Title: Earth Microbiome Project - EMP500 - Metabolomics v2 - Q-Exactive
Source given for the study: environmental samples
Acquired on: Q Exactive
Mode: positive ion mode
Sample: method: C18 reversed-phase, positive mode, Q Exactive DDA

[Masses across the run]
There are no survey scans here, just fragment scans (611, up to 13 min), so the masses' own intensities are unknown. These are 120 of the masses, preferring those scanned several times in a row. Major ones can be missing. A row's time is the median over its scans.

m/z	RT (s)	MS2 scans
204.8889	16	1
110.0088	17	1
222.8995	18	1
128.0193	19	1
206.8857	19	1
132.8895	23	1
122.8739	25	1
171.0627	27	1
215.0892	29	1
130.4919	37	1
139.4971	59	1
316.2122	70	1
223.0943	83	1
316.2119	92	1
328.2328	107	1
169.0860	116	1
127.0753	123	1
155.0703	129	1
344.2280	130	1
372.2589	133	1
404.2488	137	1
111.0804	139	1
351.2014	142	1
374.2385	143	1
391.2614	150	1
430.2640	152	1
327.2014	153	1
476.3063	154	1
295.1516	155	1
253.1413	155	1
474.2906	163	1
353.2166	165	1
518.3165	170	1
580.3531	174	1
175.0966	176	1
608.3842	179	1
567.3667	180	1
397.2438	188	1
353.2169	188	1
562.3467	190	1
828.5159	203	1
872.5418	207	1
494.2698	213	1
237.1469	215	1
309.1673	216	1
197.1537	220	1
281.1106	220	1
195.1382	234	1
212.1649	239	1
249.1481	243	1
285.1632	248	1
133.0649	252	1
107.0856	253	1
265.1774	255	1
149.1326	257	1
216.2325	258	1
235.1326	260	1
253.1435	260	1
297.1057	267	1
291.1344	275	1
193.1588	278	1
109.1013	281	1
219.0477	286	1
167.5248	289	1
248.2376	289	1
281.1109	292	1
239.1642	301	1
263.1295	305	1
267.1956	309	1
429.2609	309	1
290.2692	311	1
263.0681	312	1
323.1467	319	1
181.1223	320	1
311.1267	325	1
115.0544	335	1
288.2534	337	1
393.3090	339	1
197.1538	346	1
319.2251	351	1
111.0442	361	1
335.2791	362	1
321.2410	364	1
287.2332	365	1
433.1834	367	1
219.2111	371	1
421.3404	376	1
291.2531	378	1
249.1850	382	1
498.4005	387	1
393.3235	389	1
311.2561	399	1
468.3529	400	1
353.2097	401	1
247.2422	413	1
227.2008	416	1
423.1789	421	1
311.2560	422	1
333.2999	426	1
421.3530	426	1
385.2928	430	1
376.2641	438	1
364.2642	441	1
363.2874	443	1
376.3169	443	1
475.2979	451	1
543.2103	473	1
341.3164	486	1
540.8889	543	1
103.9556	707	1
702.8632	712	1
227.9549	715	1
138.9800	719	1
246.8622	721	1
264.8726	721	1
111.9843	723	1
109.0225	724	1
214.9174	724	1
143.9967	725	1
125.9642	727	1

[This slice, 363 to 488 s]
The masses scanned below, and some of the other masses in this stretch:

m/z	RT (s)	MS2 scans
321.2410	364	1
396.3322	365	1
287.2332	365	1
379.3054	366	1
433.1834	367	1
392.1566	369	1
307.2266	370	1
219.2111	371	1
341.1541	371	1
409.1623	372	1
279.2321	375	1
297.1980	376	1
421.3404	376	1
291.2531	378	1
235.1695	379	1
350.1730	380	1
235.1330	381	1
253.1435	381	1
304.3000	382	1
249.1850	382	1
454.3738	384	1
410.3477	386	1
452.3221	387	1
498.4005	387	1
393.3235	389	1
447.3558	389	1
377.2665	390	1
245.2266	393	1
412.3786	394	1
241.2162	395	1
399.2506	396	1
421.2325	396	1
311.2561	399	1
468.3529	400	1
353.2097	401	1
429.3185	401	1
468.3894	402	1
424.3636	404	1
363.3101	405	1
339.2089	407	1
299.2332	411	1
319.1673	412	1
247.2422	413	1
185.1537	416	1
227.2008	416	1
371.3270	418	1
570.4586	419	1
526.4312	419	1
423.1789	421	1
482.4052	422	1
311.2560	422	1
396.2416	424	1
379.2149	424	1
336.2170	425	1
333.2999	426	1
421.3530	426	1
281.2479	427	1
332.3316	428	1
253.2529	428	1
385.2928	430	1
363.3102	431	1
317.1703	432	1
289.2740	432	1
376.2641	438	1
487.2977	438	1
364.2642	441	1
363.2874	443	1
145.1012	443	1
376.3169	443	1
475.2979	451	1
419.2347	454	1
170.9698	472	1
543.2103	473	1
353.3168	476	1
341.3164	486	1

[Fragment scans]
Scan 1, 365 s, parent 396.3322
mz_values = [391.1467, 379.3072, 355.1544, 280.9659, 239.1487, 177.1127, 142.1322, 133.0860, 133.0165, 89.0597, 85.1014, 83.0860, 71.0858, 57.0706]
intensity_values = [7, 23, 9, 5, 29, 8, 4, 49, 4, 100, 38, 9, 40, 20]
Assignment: Tentatively 2-[2-[2-[2-(2-decoxyethoxy)ethoxy]ethoxy]ethoxy]ethanol, CCCCCCCCCCOCCOCCOCCOCCOCCO or a related isomer (C20H42O6, [M+NH4]+). Confidence 0.50. Likely class: Organooxygen compounds.
Fragment ions:
- 239.1487 C10H23O6+
- 177.1127 C8H17O4+
- 133.0860 C6H13O3+
- 89.0597 C4H9O2+
- 85.1014 C6H13+
- 83.0860 C6H11+
- 71.0858 C5H11+
- 57.0706 C4H9+

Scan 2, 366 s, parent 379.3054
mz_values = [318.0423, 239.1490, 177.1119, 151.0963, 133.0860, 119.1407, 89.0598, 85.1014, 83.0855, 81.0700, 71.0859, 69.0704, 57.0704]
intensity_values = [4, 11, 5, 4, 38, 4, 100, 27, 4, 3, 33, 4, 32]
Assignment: Comes out with scan 1, and the two masses fit one molecule, C20H42O6, as [M+NH4]+ there and [M+H]+ here. The ion is then C20H43O6+.
Fragment ions:
- 239.1490 C10H23O6+
- 177.1119 C8H17O4+
- 151.0963 C6H15O4+
- 133.0860 C6H13O3+
- 89.0598 C4H9O2+
- 85.1014 C6H13+
- 83.0855 C6H11+
- 71.0859 C5H11+
- 57.0704 C4H9+

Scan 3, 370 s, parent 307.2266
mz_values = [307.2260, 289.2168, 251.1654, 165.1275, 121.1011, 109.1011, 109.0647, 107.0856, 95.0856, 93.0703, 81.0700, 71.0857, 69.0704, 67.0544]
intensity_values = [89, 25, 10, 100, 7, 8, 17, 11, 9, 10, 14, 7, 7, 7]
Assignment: Composition C19H31O3+; not identified further. Confidence 1.00.
Fragment ions:
- 307.2260 precursor
- 289.2168 C19H29O2+ (loss of H2O)
- 165.1275 C11H17O+
- 121.1011 C9H13+
- 109.1011 C8H13+
- 109.0647 C7H9O+
- 107.0856 C8H11+
- 95.0856 C7H11+
- 93.0703 C7H9+
- 81.0700 C6H9+
- 71.0857 C5H11+
- 69.0704 C5H9+
- 67.0544 C5H7+

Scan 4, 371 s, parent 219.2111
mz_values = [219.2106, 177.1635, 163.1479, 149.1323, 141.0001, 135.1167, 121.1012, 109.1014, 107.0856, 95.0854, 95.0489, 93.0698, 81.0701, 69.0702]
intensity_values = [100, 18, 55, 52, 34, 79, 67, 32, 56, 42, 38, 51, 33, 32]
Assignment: Composition C16H27+; not identified further. Confidence 1.00.
Fragment ions:
- 219.2106 precursor
- 177.1635 C13H21+ (loss of C3H6)
- 163.1479 C12H19+ (loss of C4H8)
- 149.1323 C11H17+ (loss of C5H10)
- 135.1167 C10H15+ (loss of C6H12)
- 121.1012 C9H13+ (loss of C7H14)
- 109.1014 C8H13+
- 107.0856 C8H11+
- 95.0854 C7H11+
- 93.0698 C7H9+
- 81.0701 C6H9+
- 69.0702 C5H9+

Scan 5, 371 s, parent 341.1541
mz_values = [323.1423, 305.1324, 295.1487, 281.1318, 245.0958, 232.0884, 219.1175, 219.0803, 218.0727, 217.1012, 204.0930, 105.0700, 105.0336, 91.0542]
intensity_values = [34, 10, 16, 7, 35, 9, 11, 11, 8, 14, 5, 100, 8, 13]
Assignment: Composition C24H21O2+; not identified further. Confidence 0.99.
Fragment ions:
- 323.1423 C24H19O+ (loss of H2O)
- 305.1324 C24H17+ (loss of 2 H2O)
- 295.1487 C23H19+ (loss of CH2O2)
- 281.1318 C22H17+ (loss of C2H4O2)
- 245.0958 C18H13O+ (loss of C6H8O)
- 219.1175 C17H15+
- 219.0803 C16H11O+
- 217.1012 C17H13+
- 105.0700 C8H9+
- 105.0336 C7H5O+
- 91.0542 C7H7+

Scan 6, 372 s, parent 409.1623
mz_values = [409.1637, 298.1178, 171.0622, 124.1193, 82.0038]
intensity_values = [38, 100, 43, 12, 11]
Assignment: Ion formula probably C22H26NaO6+. Confidence 0.54.
Fragment ions:
- 409.1637 precursor
- 298.1178 C16H19NaO4+•
- 171.0622 C6H12NaO4+

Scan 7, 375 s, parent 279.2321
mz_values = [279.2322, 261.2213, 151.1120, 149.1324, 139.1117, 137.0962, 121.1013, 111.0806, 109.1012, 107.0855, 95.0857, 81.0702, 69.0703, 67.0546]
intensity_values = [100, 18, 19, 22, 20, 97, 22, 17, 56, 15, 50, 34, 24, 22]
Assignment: Composition C18H31O2+; not identified further. Confidence 0.99.
Fragment ions:
- 279.2322 precursor
- 261.2213 C18H29O+ (loss of H2O)
- 151.1120 C10H15O+
- 149.1324 C11H17+
- 139.1117 C9H15O+
- 137.0962 C9H13O+
- 121.1013 C9H13+
- 111.0806 C7H11O+
- 109.1012 C8H13+
- 107.0855 C8H11+
- 95.0857 C7H11+
- 81.0702 C6H9+
- 69.0703 C5H9+
- 67.0546 C5H7+

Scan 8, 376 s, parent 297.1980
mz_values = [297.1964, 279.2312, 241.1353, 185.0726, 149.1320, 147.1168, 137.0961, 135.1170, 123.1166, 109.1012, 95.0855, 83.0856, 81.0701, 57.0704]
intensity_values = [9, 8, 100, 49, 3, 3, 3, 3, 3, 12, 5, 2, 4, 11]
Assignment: Tentative formulas, best first: C17H30O2P+ 0.09. Neutral losses: C4H8 to 241.1353. Low-mass fragments fit 109.1012 C8H13+, 57.0704 C4H9+.

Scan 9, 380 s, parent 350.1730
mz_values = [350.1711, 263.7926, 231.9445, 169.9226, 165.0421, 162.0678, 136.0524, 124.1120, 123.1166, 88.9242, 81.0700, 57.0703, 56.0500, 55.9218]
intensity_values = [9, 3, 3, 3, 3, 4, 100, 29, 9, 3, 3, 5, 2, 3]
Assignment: Tentative formulas, best first: C15H29NO6P+ 0.19; C20H25NNaO3+ 0.08. Low-mass fragments fit 124.1120 C8H14N+, 123.1166 C9H15+.

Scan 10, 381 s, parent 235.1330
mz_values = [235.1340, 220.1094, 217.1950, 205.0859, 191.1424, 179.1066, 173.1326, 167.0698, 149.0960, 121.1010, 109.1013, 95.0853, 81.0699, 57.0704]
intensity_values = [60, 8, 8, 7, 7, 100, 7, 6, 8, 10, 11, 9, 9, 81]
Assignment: Composition C14H19O3+; not identified further. Confidence 1.00.
Fragment ions:
- 235.1340 precursor
- 205.0859 C12H13O3+ (loss of C2H6)
- 191.1424 C13H19O+ (loss of CO2)
- 179.1066 C11H15O2+ (loss of C3H4O)
- 173.1326 C13H17+ (loss of CH2O3)
- 167.0698 C9H11O3+ (loss of C5H8)
- 149.0960 C10H13O+ (loss of C4H6O2)
- 121.1010 C9H13+
- 109.1013 C8H13+
- 95.0853 C7H11+
- 81.0699 C6H9+
- 57.0704 C4H9+

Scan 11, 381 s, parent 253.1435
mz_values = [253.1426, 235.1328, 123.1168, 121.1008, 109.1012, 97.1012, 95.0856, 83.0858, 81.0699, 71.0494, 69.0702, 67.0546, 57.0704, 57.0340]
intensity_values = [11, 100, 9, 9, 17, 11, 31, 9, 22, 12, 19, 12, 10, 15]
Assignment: Likely formula C14H20O4 ([M+H]+, ion C14H21O4+). Confidence 0.97.
Fragment ions:
- 253.1426 precursor
- 235.1328 C14H19O3+ (loss of H2O)
- 123.1168 C9H15+
- 121.1008 C9H13+
- 109.1012 C8H13+
- 97.1012 C7H13+
- 95.0856 C7H11+
- 83.0858 C6H11+
- 81.0699 C6H9+
- 71.0494 C4H7O+
- 69.0702 C5H9+
- 67.0546 C5H7+
- 57.0704 C4H9+
- 57.0340 C3H5O+

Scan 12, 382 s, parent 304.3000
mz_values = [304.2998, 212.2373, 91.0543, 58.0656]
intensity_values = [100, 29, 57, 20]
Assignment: Benzododecinium, CCCCCCCCCCCC[N+](C)(C)Cc1ccccc1 or a close isomer (C21H38N, [M]+). Confidence 0.97.
Fragment ions:
- 304.2998 precursor
- 212.2373 C14H30N+ (loss of C7H8)
- 91.0543 C7H7+
- 58.0656 C3H8N+

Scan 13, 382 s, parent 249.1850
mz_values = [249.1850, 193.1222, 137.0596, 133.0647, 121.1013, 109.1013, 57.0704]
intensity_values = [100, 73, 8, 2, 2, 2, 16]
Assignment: Composition C16H25O2+; not identified further. Confidence 1.00.
Fragment ions:
- 249.1850 precursor
- 193.1222 C12H17O2+ (loss of C4H8)
- 137.0596 C8H9O2+
- 57.0704 C4H9+

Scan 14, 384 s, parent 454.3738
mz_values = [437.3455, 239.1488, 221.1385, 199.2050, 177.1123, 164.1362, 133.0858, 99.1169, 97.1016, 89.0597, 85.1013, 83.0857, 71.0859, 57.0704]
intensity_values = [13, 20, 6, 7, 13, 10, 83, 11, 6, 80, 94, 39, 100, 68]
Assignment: Likely formula C23H48O7 ([M+NH4]+, ion C23H52NO7+). Confidence 0.99. Likely class: Organooxygen compounds.
Fragment ions:
- 239.1488 C10H23O6+
- 221.1385 C10H21O5+
- 199.2050 C13H27O+
- 177.1123 C8H17O4+
- 133.0858 C6H13O3+
- 99.1169 C7H15+
- 97.1016 C7H13+
- 89.0597 C4H9O2+
- 85.1013 C6H13+
- 83.0857 C6H11+
- 71.0859 C5H11+
- 57.0704 C4H9+
Ranked candidates for C23H48O7 [M+NH4]+:
- CCCCCCCCCCOCC(C)OCCOCCOCCOCCOCCO (in silico) (17%)
- other (83%)

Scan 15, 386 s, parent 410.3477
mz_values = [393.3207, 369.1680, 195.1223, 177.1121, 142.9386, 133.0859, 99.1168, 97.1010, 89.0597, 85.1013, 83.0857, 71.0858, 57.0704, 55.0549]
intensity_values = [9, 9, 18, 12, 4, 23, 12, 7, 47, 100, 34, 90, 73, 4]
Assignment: Likely formula C21H44O6 ([M+NH4]+, ion C21H48NO6+). Confidence 0.98. Likely class: Organooxygen compounds.
Fragment ions:
- 393.3207 C21H45O6+ (loss of NH3)
- 195.1223 C8H19O5+
- 99.1168 C7H15+
- 97.1010 C7H13+
- 85.1013 C6H13+
- 83.0857 C6H11+
- 71.0858 C5H11+
- 57.0704 C4H9+
- 55.0549 C4H7+
Ranked candidates for C21H44O6 [M+NH4]+:
- CCCCCCCCCCOCC(C)OCCOCCOCCOCCO (in silico) (9%)
- CCCCCCCCCCOCCCOCCOCCOCCOCCO (in silico) (5%)
- other (86%)

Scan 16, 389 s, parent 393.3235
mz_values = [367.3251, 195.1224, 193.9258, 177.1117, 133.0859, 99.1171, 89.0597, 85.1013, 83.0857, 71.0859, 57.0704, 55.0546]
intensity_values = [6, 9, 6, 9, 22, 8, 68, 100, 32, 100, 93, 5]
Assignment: Tentatively 2-[2-[2-[2-(2-undecoxyethoxy)ethoxy]ethoxy]ethoxy]ethanol, CCCCCCCCCCCOCCOCCOCCOCCOCCO or a related isomer (C21H44O6, [M+H]+). Confidence 0.69. Likely class: Organooxygen compounds.
Fragment ions:
- 195.1224 C8H19O5+
- 99.1171 C7H15+
- 85.1013 C6H13+
- 83.0857 C6H11+
- 71.0859 C5H11+
- 57.0704 C4H9+
- 55.0546 C4H7+

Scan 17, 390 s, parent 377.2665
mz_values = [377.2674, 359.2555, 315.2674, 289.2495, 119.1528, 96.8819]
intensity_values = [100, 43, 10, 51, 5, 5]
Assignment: Likely formula C21H38O4 ([M+Na]+, ion C21H38NaO4+). Confidence 0.98.
Fragment ions:
- 377.2674 precursor
- 359.2555 C21H36NaO3+ (loss of H2O)
- 289.2495 C18H34NaO+ (loss of C3H4O3)
Ranked candidates for C21H38O4 [M+Na]+:
- Rioprostil, CCCCC(C)(O)CC=CC1C(O)CC(=O)C1CCCCCCCO (12%)
- CCCCC(CC)CC(C)=CC1(CC)CC(CC)C(CC(=O)O)OO1 (6%)
- other (82%)

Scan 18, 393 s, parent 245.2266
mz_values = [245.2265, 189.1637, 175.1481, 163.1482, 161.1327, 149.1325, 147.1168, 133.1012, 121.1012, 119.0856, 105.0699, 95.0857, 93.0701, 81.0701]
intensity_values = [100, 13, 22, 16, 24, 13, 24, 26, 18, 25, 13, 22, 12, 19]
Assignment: Composition C18H29+; not identified further. Confidence 1.00.
Fragment ions:
- 245.2265 precursor
- 189.1637 C14H21+ (loss of C4H8)
- 175.1481 C13H19+ (loss of C5H10)
- 163.1482 C12H19+ (loss of C6H10)
- 161.1327 C12H17+ (loss of C6H12)
- 149.1325 C11H17+ (loss of C7H12)
- 147.1168 C11H15+ (loss of C7H14)
- 133.1012 C10H13+
- 121.1012 C9H13+
- 119.0856 C9H11+
- 105.0699 C8H9+
- 95.0857 C7H11+
- 93.0701 C7H9+
- 81.0701 C6H9+

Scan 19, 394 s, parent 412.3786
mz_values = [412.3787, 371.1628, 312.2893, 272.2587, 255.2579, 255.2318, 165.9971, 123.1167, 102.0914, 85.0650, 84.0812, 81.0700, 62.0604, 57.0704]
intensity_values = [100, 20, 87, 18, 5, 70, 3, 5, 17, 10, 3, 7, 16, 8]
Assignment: Likely formula C25H49NO3 ([M+H]+, ion C25H50NO3+). Confidence 0.88. Likely class: Fatty Acyls.
Fragment ions:
- 412.3787 precursor
- 312.2893 C19H38NO2+
- 272.2587 C16H34NO2+
- 255.2318 C16H31O2+
- 123.1167 C9H15+
- 102.0914 C5H12NO+
- 85.0650 C5H9O+
- 81.0700 C6H9+
- 62.0604 C2H8NO+
- 57.0704 C4H9+
Ranked candidates for C25H49NO3 [M+H]+:
- CCCCCCCCCCCCCC(=O)OCCN1C(C)(C)CC(O)CC1(C)C (in silico) (18%)
- other (82%)

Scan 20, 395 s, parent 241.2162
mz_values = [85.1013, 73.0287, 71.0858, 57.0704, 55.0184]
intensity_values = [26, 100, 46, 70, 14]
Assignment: Composition C15H29O2+; not identified further. Confidence 1.00.
Fragment ions:
- 85.1013 C6H13+
- 73.0287 C3H5O2+
- 71.0858 C5H11+
- 57.0704 C4H9+
- 55.0184 C3H3O+

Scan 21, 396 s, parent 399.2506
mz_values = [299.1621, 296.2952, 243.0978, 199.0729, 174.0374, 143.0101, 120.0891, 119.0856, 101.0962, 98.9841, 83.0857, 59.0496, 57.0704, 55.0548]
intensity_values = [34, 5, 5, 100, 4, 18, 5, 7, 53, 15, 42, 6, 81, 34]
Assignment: [M+H]+ of C18H39O7P: Tri(butoxyethyl)phosphate, CCCCOCCOP(=O)(OCCOCCCC)OCCOCCCC. Confidence 0.97. Likely class: Organic phosphoric acids and derivatives.
Fragment ions:
- 299.1621 C12H28O6P+ (piece *OP(=O)(OCCOCCCC)OCCOCCCC)
- 199.0729 C6H16O5P+
- 143.0101 C2H8O5P+
- 119.0856 C9H11+
- 101.0962 C6H13O+ (piece *CCOCCCC)
- 98.9841 H4O4P+
- 83.0857 C6H11+
- 59.0496 C3H7O+
- 57.0704 C4H9+ (piece *CCCC)
- 55.0548 C4H7+
Ranked candidates for C18H39O7P [M+H]+:
- Tri(butoxyethyl)phosphate, CCCCOCCOP(=O)(OCCOCCCC)OCCOCCCC (97%)
- other (3%)

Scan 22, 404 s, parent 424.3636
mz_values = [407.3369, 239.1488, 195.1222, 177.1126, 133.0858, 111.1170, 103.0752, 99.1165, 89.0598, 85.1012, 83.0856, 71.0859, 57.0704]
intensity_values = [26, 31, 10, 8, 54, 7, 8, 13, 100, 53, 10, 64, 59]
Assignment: Likely formula C22H46O6 ([M+NH4]+, ion C22H50NO6+). Confidence 0.91. Likely class: Organooxygen compounds.
Fragment ions:
- 407.3369 C22H47O6+ (loss of NH3)
- 239.1488 C10H23O6+
- 195.1222 C8H19O5+
- 111.1170 C8H15+
- 103.0752 C5H11O2+
- 99.1165 C7H15+
- 85.1012 C6H13+
- 83.0856 C6H11+
- 71.0859 C5H11+
- 57.0704 C4H9+

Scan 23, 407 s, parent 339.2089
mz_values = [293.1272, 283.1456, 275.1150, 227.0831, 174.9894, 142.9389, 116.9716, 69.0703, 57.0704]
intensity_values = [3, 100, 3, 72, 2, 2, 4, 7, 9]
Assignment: Tentative formulas, best first: C20H32ClO2+ 0.38. Neutral losses: C4H8 to 283.1456. Low-mass fragments fit 69.0703 C5H9+, 57.0704 C4H9+.

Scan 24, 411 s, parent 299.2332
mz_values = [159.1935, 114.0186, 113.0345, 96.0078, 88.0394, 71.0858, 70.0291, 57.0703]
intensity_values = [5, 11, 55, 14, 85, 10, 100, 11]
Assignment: C16H31N2O3+ fits the precursor's mass; [M+H]+ of C16H30N2O3. Structure not assigned.
Fragment ions:
- 114.0186 C4H4NO3+
- 113.0345 C4H5N2O2+
- 96.0078 C4H2NO2+
- 88.0394 C3H6NO2+
- 71.0858 C5H11+
- 70.0291 C3H4NO+
- 57.0703 C4H9+

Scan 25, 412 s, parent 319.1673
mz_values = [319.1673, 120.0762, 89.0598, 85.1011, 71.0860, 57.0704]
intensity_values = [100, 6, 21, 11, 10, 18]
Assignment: Composition C20H24NaO2+; not identified further. Another ion of the same compound would help confirm this. Confidence 0.92.
Fragment ions:
- 319.1673 precursor
- 85.1011 C6H13+
- 71.0860 C5H11+
- 57.0704 C4H9+

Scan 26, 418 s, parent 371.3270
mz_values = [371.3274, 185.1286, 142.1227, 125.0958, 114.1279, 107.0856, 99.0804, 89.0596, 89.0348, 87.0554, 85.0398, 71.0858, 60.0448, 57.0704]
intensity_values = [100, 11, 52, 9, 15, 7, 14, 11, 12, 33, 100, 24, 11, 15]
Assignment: Ion formula probably C21H43N2O3+. Confidence 0.80.
Fragment ions:
- 371.3274 precursor
- 185.1286 C9H17N2O2+
- 142.1227 C8H16NO+
- 125.0958 C8H13O+
- 114.1279 C7H16N+
- 107.0856 C8H11+
- 99.0804 C6H11O+
- 89.0348 C2H5N2O2+
- 87.0554 C3H7N2O+
- 85.0398 C3H5N2O+
- 71.0858 C5H11+
- 60.0448 C2H6NO+
- 57.0704 C4H9+

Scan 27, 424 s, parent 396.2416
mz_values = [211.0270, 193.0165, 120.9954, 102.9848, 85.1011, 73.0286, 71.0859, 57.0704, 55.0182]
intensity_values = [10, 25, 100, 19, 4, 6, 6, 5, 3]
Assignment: Likely formula C18H34O6S ([M+NH4]+, ion C18H38NO6S+). Confidence 0.96.
Fragment ions:
- 211.0270 C6H11O6S+
- 193.0165 C6H9O5S+
- 120.9954 C3H5O3S+
- 102.9848 C3H3O2S+
- 73.0286 C3H5O2+
- 71.0859 C5H11+
- 57.0704 C4H9+
Ranked candidates for C18H34O6S [M+NH4]+:
- CCCCCCCCCCCCOC(=O)CCS(=O)(=O)CCC(=O)O (in silico) (17%)
- other (83%)

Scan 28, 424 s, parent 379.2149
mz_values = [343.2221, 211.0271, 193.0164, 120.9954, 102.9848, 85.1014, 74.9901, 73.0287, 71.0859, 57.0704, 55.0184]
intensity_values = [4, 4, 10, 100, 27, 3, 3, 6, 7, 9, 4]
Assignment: Elutes with scan 27, and together they fit one molecule, C18H34O6S, as [M+NH4]+ there and [M+H]+ here. That would make the ion C18H35O6S+.
Fragment ions:
- 193.0164 C6H9O5S+
- 120.9954 C3H5O3S+
- 102.9848 C3H3O2S+
- 73.0287 C3H5O2+
- 71.0859 C5H11+
- 57.0704 C4H9+
Ranked candidates for C18H34O6S [M+H]+:
- CCCCCCCCCCCCOC(=O)CCS(=O)(=O)CCC(=O)O (in silico) (22%)
- other (78%)

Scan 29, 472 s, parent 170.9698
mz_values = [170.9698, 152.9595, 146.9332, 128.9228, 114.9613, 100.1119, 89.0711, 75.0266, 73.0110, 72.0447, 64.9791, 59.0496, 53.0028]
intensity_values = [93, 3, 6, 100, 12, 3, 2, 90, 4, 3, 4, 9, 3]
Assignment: Ion formula probably C3H8O2PS2+.

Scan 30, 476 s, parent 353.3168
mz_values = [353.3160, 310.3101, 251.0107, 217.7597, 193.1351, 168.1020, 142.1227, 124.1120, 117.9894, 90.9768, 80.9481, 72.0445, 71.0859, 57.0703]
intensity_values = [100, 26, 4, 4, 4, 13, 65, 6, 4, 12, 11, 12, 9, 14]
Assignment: Ion formula probably C21H41N2O2+. Confidence 0.80.
Fragment ions:
- 353.3160 precursor
- 310.3101 C20H40NO+ (loss of HNCO)
- 168.1020 C9H14NO2+
- 142.1227 C8H16NO+
- 124.1120 C8H14N+
- 72.0445 C3H6NO+
- 71.0859 C5H11+
- 57.0703 C4H9+

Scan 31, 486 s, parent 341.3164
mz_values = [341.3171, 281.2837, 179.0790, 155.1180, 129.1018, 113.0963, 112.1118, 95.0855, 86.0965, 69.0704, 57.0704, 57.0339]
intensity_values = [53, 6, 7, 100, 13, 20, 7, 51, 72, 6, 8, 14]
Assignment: Ion formula probably C20H41N2O2+. Confidence 0.88.
Fragment ions:
- 341.3171 precursor
- 281.2837 C19H37O+ (loss of CH4N2O)
- 155.1180 C8H15N2O+
- 129.1018 C6H13N2O+
- 113.0963 C7H13O+
- 112.1118 C7H14N+
- 95.0855 C7H11+
- 86.0965 C5H12N+
- 69.0704 C5H9+
- 57.0704 C4H9+
- 57.0339 C3H5O+
Ranked candidates for C20H40N2O2 [M+H]+:
- N-[(2S)-1-amino-4-methyl-1-oxopentan-2-yl]tetradecanamide, CCCCCCCCCCCCCC(=O)NC(CC(C)C)C(N)=O (27%)
- CC(C)CCC(CC(=O)NCCCN(C)C)C1CCOC(C)(C)C1 (6%)
- other (67%)

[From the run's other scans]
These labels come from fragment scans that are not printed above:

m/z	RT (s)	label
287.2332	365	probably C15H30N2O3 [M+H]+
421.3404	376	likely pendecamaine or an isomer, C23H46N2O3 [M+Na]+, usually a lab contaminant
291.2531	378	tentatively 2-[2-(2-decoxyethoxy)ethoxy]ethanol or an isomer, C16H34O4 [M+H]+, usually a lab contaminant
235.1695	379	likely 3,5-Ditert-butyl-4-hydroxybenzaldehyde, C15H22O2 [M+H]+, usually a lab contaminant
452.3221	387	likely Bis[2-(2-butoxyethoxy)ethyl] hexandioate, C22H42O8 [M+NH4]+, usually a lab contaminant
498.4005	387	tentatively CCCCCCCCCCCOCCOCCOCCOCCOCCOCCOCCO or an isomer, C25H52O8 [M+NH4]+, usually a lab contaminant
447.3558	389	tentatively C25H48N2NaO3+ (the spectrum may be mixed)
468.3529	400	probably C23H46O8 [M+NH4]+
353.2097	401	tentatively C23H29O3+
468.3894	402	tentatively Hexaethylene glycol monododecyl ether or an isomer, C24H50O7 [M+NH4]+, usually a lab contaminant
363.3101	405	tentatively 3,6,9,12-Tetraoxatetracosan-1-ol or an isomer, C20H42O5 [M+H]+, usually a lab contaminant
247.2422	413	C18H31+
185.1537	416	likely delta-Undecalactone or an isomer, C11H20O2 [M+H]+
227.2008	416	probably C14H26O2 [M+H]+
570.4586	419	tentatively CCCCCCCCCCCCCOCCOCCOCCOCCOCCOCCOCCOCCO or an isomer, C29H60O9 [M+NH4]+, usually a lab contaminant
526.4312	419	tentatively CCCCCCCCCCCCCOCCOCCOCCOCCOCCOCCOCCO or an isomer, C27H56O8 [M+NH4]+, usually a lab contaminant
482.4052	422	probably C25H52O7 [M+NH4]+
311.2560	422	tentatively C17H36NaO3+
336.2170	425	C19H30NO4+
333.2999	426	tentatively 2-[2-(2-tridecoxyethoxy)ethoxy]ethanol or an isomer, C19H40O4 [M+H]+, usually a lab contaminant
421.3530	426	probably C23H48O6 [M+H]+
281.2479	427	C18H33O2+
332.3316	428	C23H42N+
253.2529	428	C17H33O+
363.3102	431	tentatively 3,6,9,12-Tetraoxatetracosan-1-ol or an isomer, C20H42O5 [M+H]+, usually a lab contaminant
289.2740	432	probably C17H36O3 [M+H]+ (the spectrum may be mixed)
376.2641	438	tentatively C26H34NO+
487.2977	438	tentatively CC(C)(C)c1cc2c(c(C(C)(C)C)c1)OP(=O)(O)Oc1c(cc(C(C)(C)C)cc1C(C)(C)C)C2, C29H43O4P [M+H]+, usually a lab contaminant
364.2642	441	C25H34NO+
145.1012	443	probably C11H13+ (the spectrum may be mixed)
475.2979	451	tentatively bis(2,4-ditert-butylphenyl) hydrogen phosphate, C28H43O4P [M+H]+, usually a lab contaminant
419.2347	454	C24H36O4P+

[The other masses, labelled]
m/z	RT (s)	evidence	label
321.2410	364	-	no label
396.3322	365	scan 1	tentatively 2-[2-[2-[2-(2-decoxyethoxy)ethoxy]ethoxy]ethoxy]ethanol or an isomer, C20H42O6 [M+NH4]+, usually a lab contaminant
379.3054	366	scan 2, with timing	probably [M+H]+ of the molecule that gives 396.3322 (C20H42O6), usually a lab contaminant
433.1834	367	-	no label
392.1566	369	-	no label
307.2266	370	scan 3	C19H31O3+
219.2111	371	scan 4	C16H27+
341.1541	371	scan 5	C24H21O2+
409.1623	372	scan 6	tentatively C22H26NaO6+
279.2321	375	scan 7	C18H31O2+
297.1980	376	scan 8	no label
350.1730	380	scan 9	no label
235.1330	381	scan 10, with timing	probably [M+H-H2O]+ of the molecule that gives 253.1435 (C14H20O4)
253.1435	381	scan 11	probably C14H20O4 [M+H]+
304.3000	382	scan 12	Benzododecinium or an isomer, C21H38N [M]+, usually a lab contaminant
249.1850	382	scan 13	C16H25O2+
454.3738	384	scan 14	probably C23H48O7 [M+NH4]+, in a PEG-type series, so probably a contaminant
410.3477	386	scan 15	probably C21H44O6 [M+NH4]+, in a PEG-type series, so probably a contaminant
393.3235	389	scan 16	tentatively 2-[2-[2-[2-(2-undecoxyethoxy)ethoxy]ethoxy]ethoxy]ethanol or an isomer, C21H44O6 [M+H]+, usually a lab contaminant
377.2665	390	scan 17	probably C21H38O4 [M+Na]+
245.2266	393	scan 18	C18H29+
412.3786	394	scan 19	probably C25H49NO3 [M+H]+
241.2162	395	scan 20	C15H29O2+
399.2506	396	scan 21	Tri(butoxyethyl)phosphate, C18H39O7P [M+H]+, usually a lab contaminant
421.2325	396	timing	probably [M+Na]+ of the molecule that gives 399.2506 (Tri(butoxyethyl)phosphate), usually a lab contaminant
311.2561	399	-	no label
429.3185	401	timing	probably [M+Na]+ of the molecule that gives 424.3636 (C22H46O6)
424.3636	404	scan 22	probably C22H46O6 [M+NH4]+
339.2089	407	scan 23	no label
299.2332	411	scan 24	probably C16H30N2O3 [M+H]+
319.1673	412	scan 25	probably C20H24NaO2+
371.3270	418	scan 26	tentatively C21H43N2O3+
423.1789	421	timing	probably [M+2Na-H]+ of the molecule that gives 379.2149 (C18H34O6S)
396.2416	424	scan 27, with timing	probably [M+NH4]+ of the molecule that gives 379.2149 (C18H34O6S)
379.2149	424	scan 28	probably C18H34O6S [M+H]+
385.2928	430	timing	probably [M+Na]+ of the molecule that gives 363.3102 (tentatively 3,6,9,12-Tetraoxatetracosan-1-ol or an isomer), usually a lab contaminant
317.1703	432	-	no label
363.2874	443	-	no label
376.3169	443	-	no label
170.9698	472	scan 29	tentatively C3H8O2PS2+
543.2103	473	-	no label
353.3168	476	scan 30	tentatively C21H41N2O2+
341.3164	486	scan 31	tentatively C20H41N2O2+

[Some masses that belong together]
- At 365 s, 2 masses probably come from one molecule, tentatively 2-[2-[2-[2-(2-decoxyethoxy)ethoxy]ethoxy]ethoxy]ethanol or an isomer (C20H42O6), usually a lab contaminant: 396.3322 [M+NH4]+ and 379.3054 [M+H]+.
- At 381 s, 2 masses probably come from one molecule, C14H20O4: 253.1435 [M+H]+ and 235.1330 [M+H-H2O]+.
- At 396 s, 2 masses probably come from one molecule, Tri(butoxyethyl)phosphate (C18H39O7P), usually a lab contaminant: 399.2506 [M+H]+ and 421.2325 [M+Na]+.
- At 404 s, 2 masses probably come from one molecule, C22H46O6: 424.3636 [M+NH4]+ and 429.3185 [M+Na]+.
- At 424 s, 3 masses probably come from one molecule, C18H34O6S: 379.2149 [M+H]+, 396.2416 [M+NH4]+ and 423.1789 [M+2Na-H]+.
- At 431 s, 2 masses probably come from one molecule, tentatively 3,6,9,12-Tetraoxatetracosan-1-ol or an isomer (C20H42O5), usually a lab contaminant: 363.3102 [M+H]+ and 385.2928 [M+Na]+.